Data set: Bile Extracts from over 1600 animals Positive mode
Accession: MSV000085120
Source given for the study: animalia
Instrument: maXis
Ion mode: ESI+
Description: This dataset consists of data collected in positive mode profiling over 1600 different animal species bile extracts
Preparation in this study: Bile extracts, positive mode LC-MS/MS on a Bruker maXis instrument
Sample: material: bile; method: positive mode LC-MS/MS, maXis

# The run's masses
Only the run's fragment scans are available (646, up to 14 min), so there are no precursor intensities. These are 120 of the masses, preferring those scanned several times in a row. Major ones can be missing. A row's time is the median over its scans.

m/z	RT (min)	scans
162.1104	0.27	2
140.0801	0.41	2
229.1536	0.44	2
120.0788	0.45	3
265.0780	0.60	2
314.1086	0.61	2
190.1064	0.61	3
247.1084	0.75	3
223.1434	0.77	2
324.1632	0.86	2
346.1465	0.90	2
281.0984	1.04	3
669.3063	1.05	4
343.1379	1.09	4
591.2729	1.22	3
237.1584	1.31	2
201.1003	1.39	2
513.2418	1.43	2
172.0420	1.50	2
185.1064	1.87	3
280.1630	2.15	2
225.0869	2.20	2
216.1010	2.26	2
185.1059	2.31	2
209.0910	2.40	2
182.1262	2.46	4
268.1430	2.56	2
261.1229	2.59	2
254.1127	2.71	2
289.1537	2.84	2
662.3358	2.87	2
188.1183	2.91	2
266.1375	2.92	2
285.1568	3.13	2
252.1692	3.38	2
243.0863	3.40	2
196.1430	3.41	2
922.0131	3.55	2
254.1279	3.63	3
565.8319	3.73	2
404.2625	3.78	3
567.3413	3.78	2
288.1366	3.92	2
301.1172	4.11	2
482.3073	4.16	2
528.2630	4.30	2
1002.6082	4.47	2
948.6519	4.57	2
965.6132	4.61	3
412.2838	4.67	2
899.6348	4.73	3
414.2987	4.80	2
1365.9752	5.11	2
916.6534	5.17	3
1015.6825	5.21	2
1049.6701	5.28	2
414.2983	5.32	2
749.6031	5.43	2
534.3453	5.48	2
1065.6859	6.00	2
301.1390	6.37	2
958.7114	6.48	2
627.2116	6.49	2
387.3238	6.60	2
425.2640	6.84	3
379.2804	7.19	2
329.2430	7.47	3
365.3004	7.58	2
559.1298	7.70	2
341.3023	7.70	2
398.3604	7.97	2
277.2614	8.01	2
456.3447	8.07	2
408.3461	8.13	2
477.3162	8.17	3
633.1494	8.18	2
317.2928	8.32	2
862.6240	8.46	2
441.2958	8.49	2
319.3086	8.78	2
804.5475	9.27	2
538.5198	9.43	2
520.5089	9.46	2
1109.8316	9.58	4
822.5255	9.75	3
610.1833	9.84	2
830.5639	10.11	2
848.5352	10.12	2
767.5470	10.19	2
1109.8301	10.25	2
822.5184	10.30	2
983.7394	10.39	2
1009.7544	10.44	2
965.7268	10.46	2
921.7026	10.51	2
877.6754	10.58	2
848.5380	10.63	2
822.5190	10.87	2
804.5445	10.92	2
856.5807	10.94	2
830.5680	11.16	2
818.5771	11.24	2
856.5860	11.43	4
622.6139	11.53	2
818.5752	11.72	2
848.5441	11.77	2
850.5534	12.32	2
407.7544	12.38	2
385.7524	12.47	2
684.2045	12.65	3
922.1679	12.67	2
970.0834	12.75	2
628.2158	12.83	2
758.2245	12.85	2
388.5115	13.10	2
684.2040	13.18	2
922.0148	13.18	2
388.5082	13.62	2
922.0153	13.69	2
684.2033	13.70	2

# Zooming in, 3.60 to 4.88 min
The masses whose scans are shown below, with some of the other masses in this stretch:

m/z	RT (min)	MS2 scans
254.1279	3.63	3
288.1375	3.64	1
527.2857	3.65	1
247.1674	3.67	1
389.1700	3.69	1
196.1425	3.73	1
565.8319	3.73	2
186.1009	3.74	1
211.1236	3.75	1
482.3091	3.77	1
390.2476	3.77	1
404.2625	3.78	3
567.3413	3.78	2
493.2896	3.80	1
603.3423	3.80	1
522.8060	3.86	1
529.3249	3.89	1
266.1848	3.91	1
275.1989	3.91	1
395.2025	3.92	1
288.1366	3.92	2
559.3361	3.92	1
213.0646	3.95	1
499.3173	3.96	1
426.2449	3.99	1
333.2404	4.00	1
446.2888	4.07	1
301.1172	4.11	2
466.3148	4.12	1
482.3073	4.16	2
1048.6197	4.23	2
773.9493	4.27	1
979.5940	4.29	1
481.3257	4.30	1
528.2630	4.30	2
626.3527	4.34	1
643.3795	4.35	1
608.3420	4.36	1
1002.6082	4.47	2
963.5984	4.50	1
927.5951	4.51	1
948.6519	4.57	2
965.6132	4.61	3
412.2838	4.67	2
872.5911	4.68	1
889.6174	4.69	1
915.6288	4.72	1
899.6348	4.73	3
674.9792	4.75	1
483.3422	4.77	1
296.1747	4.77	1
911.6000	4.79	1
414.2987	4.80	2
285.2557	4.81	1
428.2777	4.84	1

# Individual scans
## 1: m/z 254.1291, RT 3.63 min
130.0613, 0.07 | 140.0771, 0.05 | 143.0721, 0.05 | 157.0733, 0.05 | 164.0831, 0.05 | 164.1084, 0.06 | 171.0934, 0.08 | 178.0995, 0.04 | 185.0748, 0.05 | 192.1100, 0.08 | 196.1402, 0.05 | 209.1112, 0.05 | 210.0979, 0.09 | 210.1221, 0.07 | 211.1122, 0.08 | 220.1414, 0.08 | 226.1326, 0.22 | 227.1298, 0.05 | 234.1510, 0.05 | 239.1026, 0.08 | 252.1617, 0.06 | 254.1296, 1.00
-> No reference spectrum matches. No formula scored well. Precursor loses CO to 226.1326, H2S to 220.1414.

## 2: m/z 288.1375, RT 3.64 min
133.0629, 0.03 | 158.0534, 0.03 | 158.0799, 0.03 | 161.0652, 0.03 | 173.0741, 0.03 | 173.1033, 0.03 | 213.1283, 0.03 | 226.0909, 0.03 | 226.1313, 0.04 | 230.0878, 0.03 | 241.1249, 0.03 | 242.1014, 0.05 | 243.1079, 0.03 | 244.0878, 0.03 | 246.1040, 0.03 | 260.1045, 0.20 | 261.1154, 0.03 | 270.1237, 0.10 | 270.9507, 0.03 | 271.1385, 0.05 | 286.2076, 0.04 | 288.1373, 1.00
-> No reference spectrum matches. Tentative formulas, best first: C20H18NO+ 0.81. If right, neutral C20H17NO, [M+H]+. Under C20H18NO+: assigned product ions: 270.1237 C20H16N+, 260.1045 C18H14NO+, 133.0629 C9H9O+. Precursor loses C2H4 to 260.1045.

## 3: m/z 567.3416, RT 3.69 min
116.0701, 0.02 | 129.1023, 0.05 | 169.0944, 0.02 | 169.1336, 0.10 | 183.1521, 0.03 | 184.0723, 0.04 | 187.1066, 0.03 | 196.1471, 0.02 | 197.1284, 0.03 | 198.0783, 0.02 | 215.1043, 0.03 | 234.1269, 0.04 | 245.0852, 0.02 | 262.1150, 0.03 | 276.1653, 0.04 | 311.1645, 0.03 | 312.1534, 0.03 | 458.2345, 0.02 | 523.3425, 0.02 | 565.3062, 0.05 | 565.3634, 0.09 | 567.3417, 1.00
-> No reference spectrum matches. No formula scored well. Small ions: 169.1336 C9H17N2O+, 116.0701 C5H10NO2+.

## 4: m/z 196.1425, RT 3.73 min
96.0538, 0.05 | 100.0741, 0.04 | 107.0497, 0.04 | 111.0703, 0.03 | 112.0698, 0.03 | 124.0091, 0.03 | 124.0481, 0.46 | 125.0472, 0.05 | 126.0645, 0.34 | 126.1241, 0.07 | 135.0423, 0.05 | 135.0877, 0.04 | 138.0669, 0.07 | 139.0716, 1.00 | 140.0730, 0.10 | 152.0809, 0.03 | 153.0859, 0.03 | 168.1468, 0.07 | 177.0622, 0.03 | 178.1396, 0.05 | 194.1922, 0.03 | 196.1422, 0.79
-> Tentative composition C10H18N3O+. This scan alone may not settle the call. Some main peaks are unassigned, so the spectrum may be mixed.

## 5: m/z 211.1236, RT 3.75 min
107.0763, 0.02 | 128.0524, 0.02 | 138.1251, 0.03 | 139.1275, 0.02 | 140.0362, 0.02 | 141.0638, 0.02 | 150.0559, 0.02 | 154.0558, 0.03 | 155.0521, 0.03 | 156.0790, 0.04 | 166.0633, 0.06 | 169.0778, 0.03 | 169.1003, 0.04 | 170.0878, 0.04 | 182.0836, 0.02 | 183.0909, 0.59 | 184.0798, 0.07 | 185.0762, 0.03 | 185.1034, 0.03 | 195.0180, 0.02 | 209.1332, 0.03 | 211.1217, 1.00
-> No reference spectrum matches. Tentative formulas, best first: C14H15N2+ 0.81. If right, neutral C14H14N2, [M+H]+. Under C14H15N2+: fragments: 183.0909 C12H11N2+, 169.1003 C13H13+, 166.0633 C12H8N+, 156.0790 C11H10N+. Precursor loses C2H4 to 183.0909.

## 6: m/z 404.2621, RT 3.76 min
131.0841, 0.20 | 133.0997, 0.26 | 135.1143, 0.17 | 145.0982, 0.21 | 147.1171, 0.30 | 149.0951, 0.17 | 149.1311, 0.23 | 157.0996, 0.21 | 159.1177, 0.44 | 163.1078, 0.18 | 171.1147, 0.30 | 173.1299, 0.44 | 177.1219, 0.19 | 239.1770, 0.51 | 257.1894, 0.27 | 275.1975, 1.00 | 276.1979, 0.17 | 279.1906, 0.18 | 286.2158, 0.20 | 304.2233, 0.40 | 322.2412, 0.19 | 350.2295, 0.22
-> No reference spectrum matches. No formula scored well. Precursor loses 3 H2O to 350.2295.

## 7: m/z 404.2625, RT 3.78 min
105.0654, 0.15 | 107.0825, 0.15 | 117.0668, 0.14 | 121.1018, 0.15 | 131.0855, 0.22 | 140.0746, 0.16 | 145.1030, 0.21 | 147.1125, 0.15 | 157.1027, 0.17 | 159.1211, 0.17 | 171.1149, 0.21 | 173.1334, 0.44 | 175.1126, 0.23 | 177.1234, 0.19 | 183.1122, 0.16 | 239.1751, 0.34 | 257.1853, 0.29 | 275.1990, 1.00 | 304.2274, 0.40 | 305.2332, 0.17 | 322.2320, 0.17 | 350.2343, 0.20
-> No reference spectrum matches. No formula scored well. Small ions: 131.0855 C10H11+, 121.1018 C9H13+.

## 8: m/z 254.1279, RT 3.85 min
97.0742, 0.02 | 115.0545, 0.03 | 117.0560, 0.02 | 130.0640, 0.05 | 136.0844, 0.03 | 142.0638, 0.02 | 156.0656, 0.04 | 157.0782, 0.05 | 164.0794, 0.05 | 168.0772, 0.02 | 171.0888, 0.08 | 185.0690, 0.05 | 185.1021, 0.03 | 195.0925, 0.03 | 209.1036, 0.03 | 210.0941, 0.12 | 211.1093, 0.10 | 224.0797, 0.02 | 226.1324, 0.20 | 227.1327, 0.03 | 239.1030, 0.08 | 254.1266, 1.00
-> Tentative composition C15H16N3O+.
Annotated peaks:
- 254.1266: precursor
- 226.1324: C14H16N3+
- 224.0797: C13H10N3O+
- 185.0690: C11H9N2O+
- 164.0794: C8H10N3O+
- 142.0638: C10H8N+
- 130.0640: C9H8N+
- 115.0545: C9H7+
- 97.0742: C5H9N2+

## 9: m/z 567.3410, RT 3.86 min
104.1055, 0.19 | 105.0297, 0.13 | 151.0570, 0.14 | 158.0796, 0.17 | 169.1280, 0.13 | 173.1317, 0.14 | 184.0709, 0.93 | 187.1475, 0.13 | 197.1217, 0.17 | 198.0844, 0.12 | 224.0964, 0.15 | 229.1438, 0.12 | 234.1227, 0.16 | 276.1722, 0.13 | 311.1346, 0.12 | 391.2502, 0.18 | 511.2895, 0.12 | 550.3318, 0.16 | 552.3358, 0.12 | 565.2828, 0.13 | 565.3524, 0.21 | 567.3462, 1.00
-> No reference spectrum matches. No formula scored well. Small ions: 173.1317 C13H17+, 104.1055 C5H14NO+.

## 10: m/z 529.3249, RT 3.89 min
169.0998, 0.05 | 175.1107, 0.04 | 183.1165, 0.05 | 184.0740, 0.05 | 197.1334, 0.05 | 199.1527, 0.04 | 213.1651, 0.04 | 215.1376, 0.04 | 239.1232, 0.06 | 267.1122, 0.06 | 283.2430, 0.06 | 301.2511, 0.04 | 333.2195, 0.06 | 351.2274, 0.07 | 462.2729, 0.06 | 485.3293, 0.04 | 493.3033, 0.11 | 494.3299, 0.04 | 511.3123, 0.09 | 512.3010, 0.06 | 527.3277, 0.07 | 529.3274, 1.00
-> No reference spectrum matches. Tentative formulas, best first: C27H49N2O6S+ 0.34. Precursor loses H2O to 511.3123, 2 H2O to 493.3033.

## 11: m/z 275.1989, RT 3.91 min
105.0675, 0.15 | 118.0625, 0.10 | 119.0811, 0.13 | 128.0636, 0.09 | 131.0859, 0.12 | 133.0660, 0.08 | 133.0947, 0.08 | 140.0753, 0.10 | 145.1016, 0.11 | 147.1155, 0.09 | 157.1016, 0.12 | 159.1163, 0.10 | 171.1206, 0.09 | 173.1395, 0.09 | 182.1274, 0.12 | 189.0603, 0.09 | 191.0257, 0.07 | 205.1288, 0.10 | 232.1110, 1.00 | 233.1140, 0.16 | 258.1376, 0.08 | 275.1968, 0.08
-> Tentative composition C18H27O2+. Some main peaks are unassigned, so the spectrum may be mixed.

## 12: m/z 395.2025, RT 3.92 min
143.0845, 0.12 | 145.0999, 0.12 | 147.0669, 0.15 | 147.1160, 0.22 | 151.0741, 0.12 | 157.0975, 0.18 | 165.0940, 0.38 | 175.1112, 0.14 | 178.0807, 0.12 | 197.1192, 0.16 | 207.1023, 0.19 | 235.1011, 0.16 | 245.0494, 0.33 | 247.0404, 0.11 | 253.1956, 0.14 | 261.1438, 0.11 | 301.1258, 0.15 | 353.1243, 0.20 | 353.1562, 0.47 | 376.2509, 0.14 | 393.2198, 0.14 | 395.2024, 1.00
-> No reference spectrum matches. No formula scored well. Precursor loses C3H6 to 353.1562. Small ions: 147.1160 C11H15+.

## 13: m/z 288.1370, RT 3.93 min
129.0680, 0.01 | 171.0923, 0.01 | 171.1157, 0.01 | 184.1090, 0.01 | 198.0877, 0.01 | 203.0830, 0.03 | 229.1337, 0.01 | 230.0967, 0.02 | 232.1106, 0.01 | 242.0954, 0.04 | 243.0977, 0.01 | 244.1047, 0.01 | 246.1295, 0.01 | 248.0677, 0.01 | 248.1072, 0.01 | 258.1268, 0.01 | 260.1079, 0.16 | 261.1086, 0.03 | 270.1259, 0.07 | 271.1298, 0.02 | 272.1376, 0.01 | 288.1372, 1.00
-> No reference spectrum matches. No formula scored well. Precursor loses H2O to 270.1259, C2H6O to 242.0954.

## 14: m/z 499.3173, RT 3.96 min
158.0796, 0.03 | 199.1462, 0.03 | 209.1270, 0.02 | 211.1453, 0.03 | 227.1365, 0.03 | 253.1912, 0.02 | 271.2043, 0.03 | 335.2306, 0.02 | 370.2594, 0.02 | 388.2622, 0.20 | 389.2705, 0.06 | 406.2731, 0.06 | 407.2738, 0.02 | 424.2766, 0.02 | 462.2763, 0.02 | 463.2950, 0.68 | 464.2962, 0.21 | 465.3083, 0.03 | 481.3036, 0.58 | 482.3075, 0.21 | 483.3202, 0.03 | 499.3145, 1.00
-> Tentative composition C29H43N2O5+.
Annotated peaks:
- 499.3145: precursor
- 481.3036: C29H41N2O4+
- 463.2950: C29H39N2O3+
- 406.2731: C27H36NO2+
- 388.2622: C27H34NO+
- 211.1453: C16H19+
- 158.0796: C7H12NO3+

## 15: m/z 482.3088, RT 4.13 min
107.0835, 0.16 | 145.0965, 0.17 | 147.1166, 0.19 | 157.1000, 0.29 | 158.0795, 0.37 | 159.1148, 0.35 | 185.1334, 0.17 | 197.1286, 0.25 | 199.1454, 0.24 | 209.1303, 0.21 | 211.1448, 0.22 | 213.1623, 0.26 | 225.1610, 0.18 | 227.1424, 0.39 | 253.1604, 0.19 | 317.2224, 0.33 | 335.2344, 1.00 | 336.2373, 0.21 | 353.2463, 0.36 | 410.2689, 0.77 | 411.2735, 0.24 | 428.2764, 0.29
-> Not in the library, but it fragments like 3alpha,6beta,7beta,12alpha-Tetrahydroxy-5beta-cholan-24-oic Acid (CC(CCC(=O)O)C1CCC2C3C(O)C(O)C4CC(O)CCC4(C)C3CC(O)C12C) offset by +57.0215 = +C2H3NO. (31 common, 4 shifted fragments) Formula C26H43NO7, [M+H]+. The scaffold is a hypothesis.
Annotated peaks:
- 428.2764: C26H38NO4+
- 410.2689: C26H36NO3+
- 353.2463: C24H33O2+
- 335.2344: C24H31O+
- 317.2224: C24H29+
- 227.1424: C16H19O+
- 225.1610: C17H21+
- 213.1623: C16H21+
- 209.1303: C16H17+
- 199.1454: C15H19+
- 159.1148: C12H15+
- 157.1000: C12H13+
- 147.1166: C11H15+

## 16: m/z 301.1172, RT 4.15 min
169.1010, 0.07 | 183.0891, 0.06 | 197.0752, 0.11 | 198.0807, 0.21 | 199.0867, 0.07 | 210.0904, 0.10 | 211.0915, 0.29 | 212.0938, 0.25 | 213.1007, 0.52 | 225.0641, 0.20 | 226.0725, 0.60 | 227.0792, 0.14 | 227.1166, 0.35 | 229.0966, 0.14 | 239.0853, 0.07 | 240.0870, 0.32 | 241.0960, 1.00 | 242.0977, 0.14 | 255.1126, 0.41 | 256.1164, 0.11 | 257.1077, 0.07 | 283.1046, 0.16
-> Ion C16H17N2O4+, likely [M+H]+ of C16H16N2O4; structure open.
Annotated peaks:
- 283.1046: C16H15N2O3+
- 255.1126: C15H15N2O2+
- 241.0960: C14H13N2O2+
- 229.0966: C13H13N2O2+
- 227.1166: C14H15N2O+
- 227.0792: C13H11N2O2+
- 225.0641: C13H9N2O2+
- 213.1007: C13H13N2O+
- 210.0904: C14H12NO+
- 183.0891: C12H11N2+
- 169.1010: C13H13+

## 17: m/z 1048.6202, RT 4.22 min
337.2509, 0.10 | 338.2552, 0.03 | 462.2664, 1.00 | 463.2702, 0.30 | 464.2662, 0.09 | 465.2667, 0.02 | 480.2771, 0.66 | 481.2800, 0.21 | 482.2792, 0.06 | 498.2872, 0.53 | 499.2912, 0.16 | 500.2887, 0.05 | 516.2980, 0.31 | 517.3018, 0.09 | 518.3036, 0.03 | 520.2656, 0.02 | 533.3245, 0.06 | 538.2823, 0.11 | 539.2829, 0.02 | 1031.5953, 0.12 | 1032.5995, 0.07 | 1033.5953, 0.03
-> Composition C52H94N3O14S2+; not identified further. Another ion of the same compound would help confirm this.

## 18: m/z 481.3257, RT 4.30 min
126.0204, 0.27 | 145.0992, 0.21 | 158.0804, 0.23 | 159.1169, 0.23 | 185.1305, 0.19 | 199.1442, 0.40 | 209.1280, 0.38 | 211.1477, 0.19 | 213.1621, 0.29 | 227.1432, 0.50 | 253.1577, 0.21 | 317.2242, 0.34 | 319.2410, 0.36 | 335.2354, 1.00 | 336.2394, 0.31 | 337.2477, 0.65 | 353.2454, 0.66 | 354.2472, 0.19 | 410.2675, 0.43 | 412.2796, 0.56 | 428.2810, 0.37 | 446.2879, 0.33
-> Composition C26H45N2O6+; not identified further. Another ion of the same compound would help confirm this.
Annotated peaks:
- 446.2879: C26H40NO5+
- 410.2675: C26H36NO3+
- 353.2454: C24H33O2+
- 335.2354: C24H31O+
- 319.2410: C24H31+
- 317.2242: C24H29+
- 253.1577: C18H21O+
- 227.1432: C16H19O+
- 213.1621: C16H21+
- 211.1477: C16H19+
- 209.1280: C11H17N2O2+
- 199.1442: C10H19N2O2+
- 185.1305: C14H17+
- 159.1169: C12H15+
- 158.0804: C7H12NO3+
- 145.0992: C11H13+

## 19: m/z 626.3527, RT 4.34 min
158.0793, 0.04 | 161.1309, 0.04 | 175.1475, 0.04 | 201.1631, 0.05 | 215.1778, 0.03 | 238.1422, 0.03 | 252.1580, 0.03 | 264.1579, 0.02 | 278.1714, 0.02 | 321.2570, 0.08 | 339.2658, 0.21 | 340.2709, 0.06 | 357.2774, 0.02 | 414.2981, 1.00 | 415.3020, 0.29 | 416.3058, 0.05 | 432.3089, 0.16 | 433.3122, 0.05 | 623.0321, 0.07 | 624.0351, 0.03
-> Level 3: related to the [M+H]+ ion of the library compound, CC(CCC(=O)O)C1CCC2C3CCC4CC(OC5OC(C(=O)O)C(O)C(O)C5O)CCC4(C)C3CC(O)C12C, with +C2H3NO (+57.0215 Da). 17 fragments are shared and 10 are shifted. So [M+H]+ of C32H51NO11. The link is tentative.
Annotated peaks:
- 414.2981: C26H40NO3+
- 357.2774: C24H37O2+
- 339.2658: C24H35O+
- 321.2570: C24H33+
- 278.1714: C16H24NO3+
- 264.1579: C15H22NO3+
- 252.1580: C14H22NO3+
- 238.1422: C13H20NO3+
- 215.1778: C16H23+
- 201.1631: C15H21+
- 175.1475: C13H19+
- 161.1309: C12H17+

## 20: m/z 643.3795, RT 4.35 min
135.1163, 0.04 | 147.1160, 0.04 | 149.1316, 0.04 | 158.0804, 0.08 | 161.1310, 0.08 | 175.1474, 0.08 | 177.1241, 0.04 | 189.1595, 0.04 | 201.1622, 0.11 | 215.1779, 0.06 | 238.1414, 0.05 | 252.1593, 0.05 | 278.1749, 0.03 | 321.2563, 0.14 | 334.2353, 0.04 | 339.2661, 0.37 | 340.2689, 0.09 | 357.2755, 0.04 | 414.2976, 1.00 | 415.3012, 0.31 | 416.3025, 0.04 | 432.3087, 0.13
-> Appears at about the same time as scan 19, and together they fit one molecule, C32H51NO11, as [M+H]+ there and [M+NH4]+ here. That would make the ion C32H55N2O11+.
Annotated peaks:
- 432.3087: C26H42NO4+
- 414.2976: C26H40NO3+
- 339.2661: C24H35O+
- 321.2563: C24H33+
- 252.1593: C14H22NO3+
- 238.1414: C13H20NO3+
- 215.1779: C16H23+
- 201.1622: C15H21+
- 189.1595: C9H21N2O2+
- 175.1474: C13H19+
- 161.1310: C12H17+
- 158.0804: C7H12NO3+
- 149.1316: C11H17+
- 135.1163: C10H15+

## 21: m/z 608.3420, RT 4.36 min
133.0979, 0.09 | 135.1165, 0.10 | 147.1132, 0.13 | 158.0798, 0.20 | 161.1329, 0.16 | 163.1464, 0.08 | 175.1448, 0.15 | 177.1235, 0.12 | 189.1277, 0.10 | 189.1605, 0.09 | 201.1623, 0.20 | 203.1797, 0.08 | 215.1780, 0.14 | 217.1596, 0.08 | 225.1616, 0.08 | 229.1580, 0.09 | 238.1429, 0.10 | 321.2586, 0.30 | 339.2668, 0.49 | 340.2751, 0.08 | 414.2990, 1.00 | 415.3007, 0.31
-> Elutes with scan 19, and together they fit one molecule, C32H51NO11, as [M+H]+ there and [M+H-H2O]+ here. The ion is then C32H50NO10+.
Annotated peaks:
- 414.2990: C26H40NO3+
- 339.2668: C24H35O+
- 238.1429: C13H20NO3+
- 229.1580: C16H21O+
- 225.1616: C17H21+
- 215.1780: C16H23+
- 203.1797: C15H23+
- 201.1623: C15H21+
- 189.1277: C13H17O+
- 163.1464: C12H19+
- 161.1329: C12H17+
- 158.0798: C7H12NO3+
- 135.1165: C10H15+

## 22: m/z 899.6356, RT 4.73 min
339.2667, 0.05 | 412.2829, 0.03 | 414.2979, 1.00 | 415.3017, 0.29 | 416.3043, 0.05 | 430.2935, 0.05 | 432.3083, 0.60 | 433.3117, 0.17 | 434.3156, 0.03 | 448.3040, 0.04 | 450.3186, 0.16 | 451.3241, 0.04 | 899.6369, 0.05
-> Composition C52H87N2O10+; not identified further.
Annotated peaks:
- 899.6369: precursor
- 450.3186: C26H44NO5+
- 448.3040: C26H42NO5+
- 432.3083: C26H42NO4+
- 430.2935: C26H40NO4+
- 414.2979: C26H40NO3+
- 339.2667: C24H35O+

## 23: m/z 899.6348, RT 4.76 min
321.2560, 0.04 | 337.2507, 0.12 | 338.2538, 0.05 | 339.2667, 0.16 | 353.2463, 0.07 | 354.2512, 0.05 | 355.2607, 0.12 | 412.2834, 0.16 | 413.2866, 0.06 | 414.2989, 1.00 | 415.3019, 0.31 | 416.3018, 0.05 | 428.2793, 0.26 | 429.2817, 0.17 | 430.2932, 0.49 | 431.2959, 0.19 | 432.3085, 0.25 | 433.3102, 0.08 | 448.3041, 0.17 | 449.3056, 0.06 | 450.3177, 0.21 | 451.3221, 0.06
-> Composition C52H87N2O10+; not identified further.
Annotated peaks:
- 450.3177: C26H44NO5+
- 448.3041: C26H42NO5+
- 432.3085: C26H42NO4+
- 430.2932: C26H40NO4+
- 414.2989: C26H40NO3+
- 412.2834: C26H38NO3+
- 355.2607: C24H35O2+
- 353.2463: C24H33O2+
- 339.2667: C24H35O+
- 337.2507: C24H33O+
- 321.2560: C24H33+
Structure candidates for C26H43NO5 [2M+H]+, most likely first:
- 22% Glycoursodeoxycholic acid, CC(CCC(=O)NCC(=O)O)C1CCC2C3C(O)CC4CC(O)CCC4(C)C3CCC12C
- 17% Glycohyodeoxycholic acid, CC(CCC(=O)NCC(=O)O)C1CCC2C3CC(O)C4CC(O)CCC4(C)C3CCC12C
- 61% something else

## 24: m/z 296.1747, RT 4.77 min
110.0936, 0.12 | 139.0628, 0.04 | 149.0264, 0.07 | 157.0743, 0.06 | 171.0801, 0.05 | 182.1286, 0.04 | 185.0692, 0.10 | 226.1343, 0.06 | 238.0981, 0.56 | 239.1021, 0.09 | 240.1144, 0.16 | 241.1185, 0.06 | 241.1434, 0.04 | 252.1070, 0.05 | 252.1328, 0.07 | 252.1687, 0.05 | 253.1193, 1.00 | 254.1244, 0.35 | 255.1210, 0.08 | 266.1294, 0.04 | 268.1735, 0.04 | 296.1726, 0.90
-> Tentative composition C18H22N3O+.
Annotated peaks:
- 296.1726: precursor
- 238.0981: C14H12N3O+
- 185.0692: C11H9N2O+
- 182.1286: C9H16N3O+
- 171.0801: C12H11O+
- 157.0743: C10H9N2+

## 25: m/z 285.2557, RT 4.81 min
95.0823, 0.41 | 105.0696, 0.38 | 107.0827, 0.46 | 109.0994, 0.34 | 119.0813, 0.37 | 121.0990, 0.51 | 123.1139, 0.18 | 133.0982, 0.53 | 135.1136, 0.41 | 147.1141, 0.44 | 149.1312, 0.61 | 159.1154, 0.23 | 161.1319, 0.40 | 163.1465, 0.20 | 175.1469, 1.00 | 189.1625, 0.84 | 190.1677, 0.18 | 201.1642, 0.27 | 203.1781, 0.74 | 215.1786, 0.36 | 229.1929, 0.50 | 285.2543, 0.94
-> Composition C21H33+; not identified further.
Annotated peaks:
- 285.2543: precursor
- 229.1929: C17H25+
- 215.1786: C16H23+
- 203.1781: C15H23+
- 201.1642: C15H21+
- 189.1625: C14H21+
- 175.1469: C13H19+
- 163.1465: C12H19+
- 161.1319: C12H17+
- 159.1154: C12H15+
- 149.1312: C11H17+
- 121.0990: C9H13+
- 109.0994: C8H13+
- 105.0696: C8H9+

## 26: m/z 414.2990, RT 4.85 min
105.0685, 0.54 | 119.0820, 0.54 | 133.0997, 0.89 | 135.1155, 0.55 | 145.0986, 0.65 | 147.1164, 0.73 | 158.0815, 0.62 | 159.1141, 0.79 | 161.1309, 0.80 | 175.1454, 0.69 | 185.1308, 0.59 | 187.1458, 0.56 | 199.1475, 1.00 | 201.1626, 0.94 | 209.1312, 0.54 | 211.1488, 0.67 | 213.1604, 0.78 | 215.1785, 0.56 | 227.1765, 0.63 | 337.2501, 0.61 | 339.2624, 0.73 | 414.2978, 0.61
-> Composition C26H40NO3+; not identified further.
Annotated peaks:
- 414.2978: precursor
- 337.2501: C24H33O+
- 227.1765: C17H23+
- 215.1785: C16H23+
- 211.1488: C16H19+
- 209.1312: C16H17+
- 201.1626: C15H21+
- 199.1475: C15H19+
- 187.1458: C14H19+
- 185.1308: C14H17+
- 175.1454: C13H19+
- 161.1309: C12H17+
- 158.0815: C7H12NO3+
- 147.1164: C11H15+
- 135.1155: C10H15+
- 133.0997: C10H13+
- 105.0685: C8H9+

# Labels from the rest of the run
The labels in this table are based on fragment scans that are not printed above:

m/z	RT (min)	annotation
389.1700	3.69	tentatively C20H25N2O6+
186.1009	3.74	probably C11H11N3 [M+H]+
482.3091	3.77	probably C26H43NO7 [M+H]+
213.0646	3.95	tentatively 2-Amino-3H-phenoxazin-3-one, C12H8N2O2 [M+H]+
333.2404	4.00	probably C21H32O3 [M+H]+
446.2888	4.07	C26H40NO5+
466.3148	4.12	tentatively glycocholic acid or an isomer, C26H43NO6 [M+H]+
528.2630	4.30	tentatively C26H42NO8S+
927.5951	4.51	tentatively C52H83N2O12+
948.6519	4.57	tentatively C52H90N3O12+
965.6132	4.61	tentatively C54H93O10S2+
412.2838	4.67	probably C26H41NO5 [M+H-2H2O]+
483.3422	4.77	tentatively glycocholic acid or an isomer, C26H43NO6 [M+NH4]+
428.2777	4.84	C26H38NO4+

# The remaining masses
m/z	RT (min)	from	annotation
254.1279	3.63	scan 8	tentatively C15H16N3O+
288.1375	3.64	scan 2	not assigned
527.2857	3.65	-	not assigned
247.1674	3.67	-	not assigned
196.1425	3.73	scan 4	tentatively C10H18N3O+ (the spectrum may be mixed)
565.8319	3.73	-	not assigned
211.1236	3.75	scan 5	not assigned
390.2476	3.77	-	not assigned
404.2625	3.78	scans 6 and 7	not assigned
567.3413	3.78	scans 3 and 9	not assigned
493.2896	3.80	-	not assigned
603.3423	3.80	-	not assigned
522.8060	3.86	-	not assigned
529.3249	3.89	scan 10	not assigned
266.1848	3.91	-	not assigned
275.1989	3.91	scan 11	tentatively C18H27O2+ (the spectrum may be mixed)
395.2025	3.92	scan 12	not assigned
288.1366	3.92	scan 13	not assigned
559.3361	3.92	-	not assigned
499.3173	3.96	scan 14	tentatively C29H43N2O5+
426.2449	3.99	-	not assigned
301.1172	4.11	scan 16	probably C16H16N2O4 [M+H]+
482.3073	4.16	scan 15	probably C26H43NO7 [M+H]+
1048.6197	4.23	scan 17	probably C52H94N3O14S2+
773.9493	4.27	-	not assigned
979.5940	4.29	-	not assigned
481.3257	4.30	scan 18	probably C26H45N2O6+
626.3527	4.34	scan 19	probably C32H51NO11 [M+H]+
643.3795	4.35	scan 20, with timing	probably [M+NH4]+ of the molecule that gives 626.3527 (C32H51NO11)
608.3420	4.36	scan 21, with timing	probably [M+H-H2O]+ of the molecule that gives 626.3527 (C32H51NO11)
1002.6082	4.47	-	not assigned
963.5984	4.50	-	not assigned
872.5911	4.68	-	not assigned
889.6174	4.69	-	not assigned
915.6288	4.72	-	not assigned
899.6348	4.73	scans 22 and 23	C52H87N2O10+
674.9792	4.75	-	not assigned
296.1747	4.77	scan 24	tentatively C18H22N3O+
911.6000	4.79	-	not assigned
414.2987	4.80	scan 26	C26H40NO3+
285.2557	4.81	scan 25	C21H33+

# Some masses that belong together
- At 4.34 min, 3 masses probably come from one molecule, C32H51NO11: 626.3527 [M+H]+, 643.3795 [M+NH4]+ and 608.3420 [M+H-H2O]+.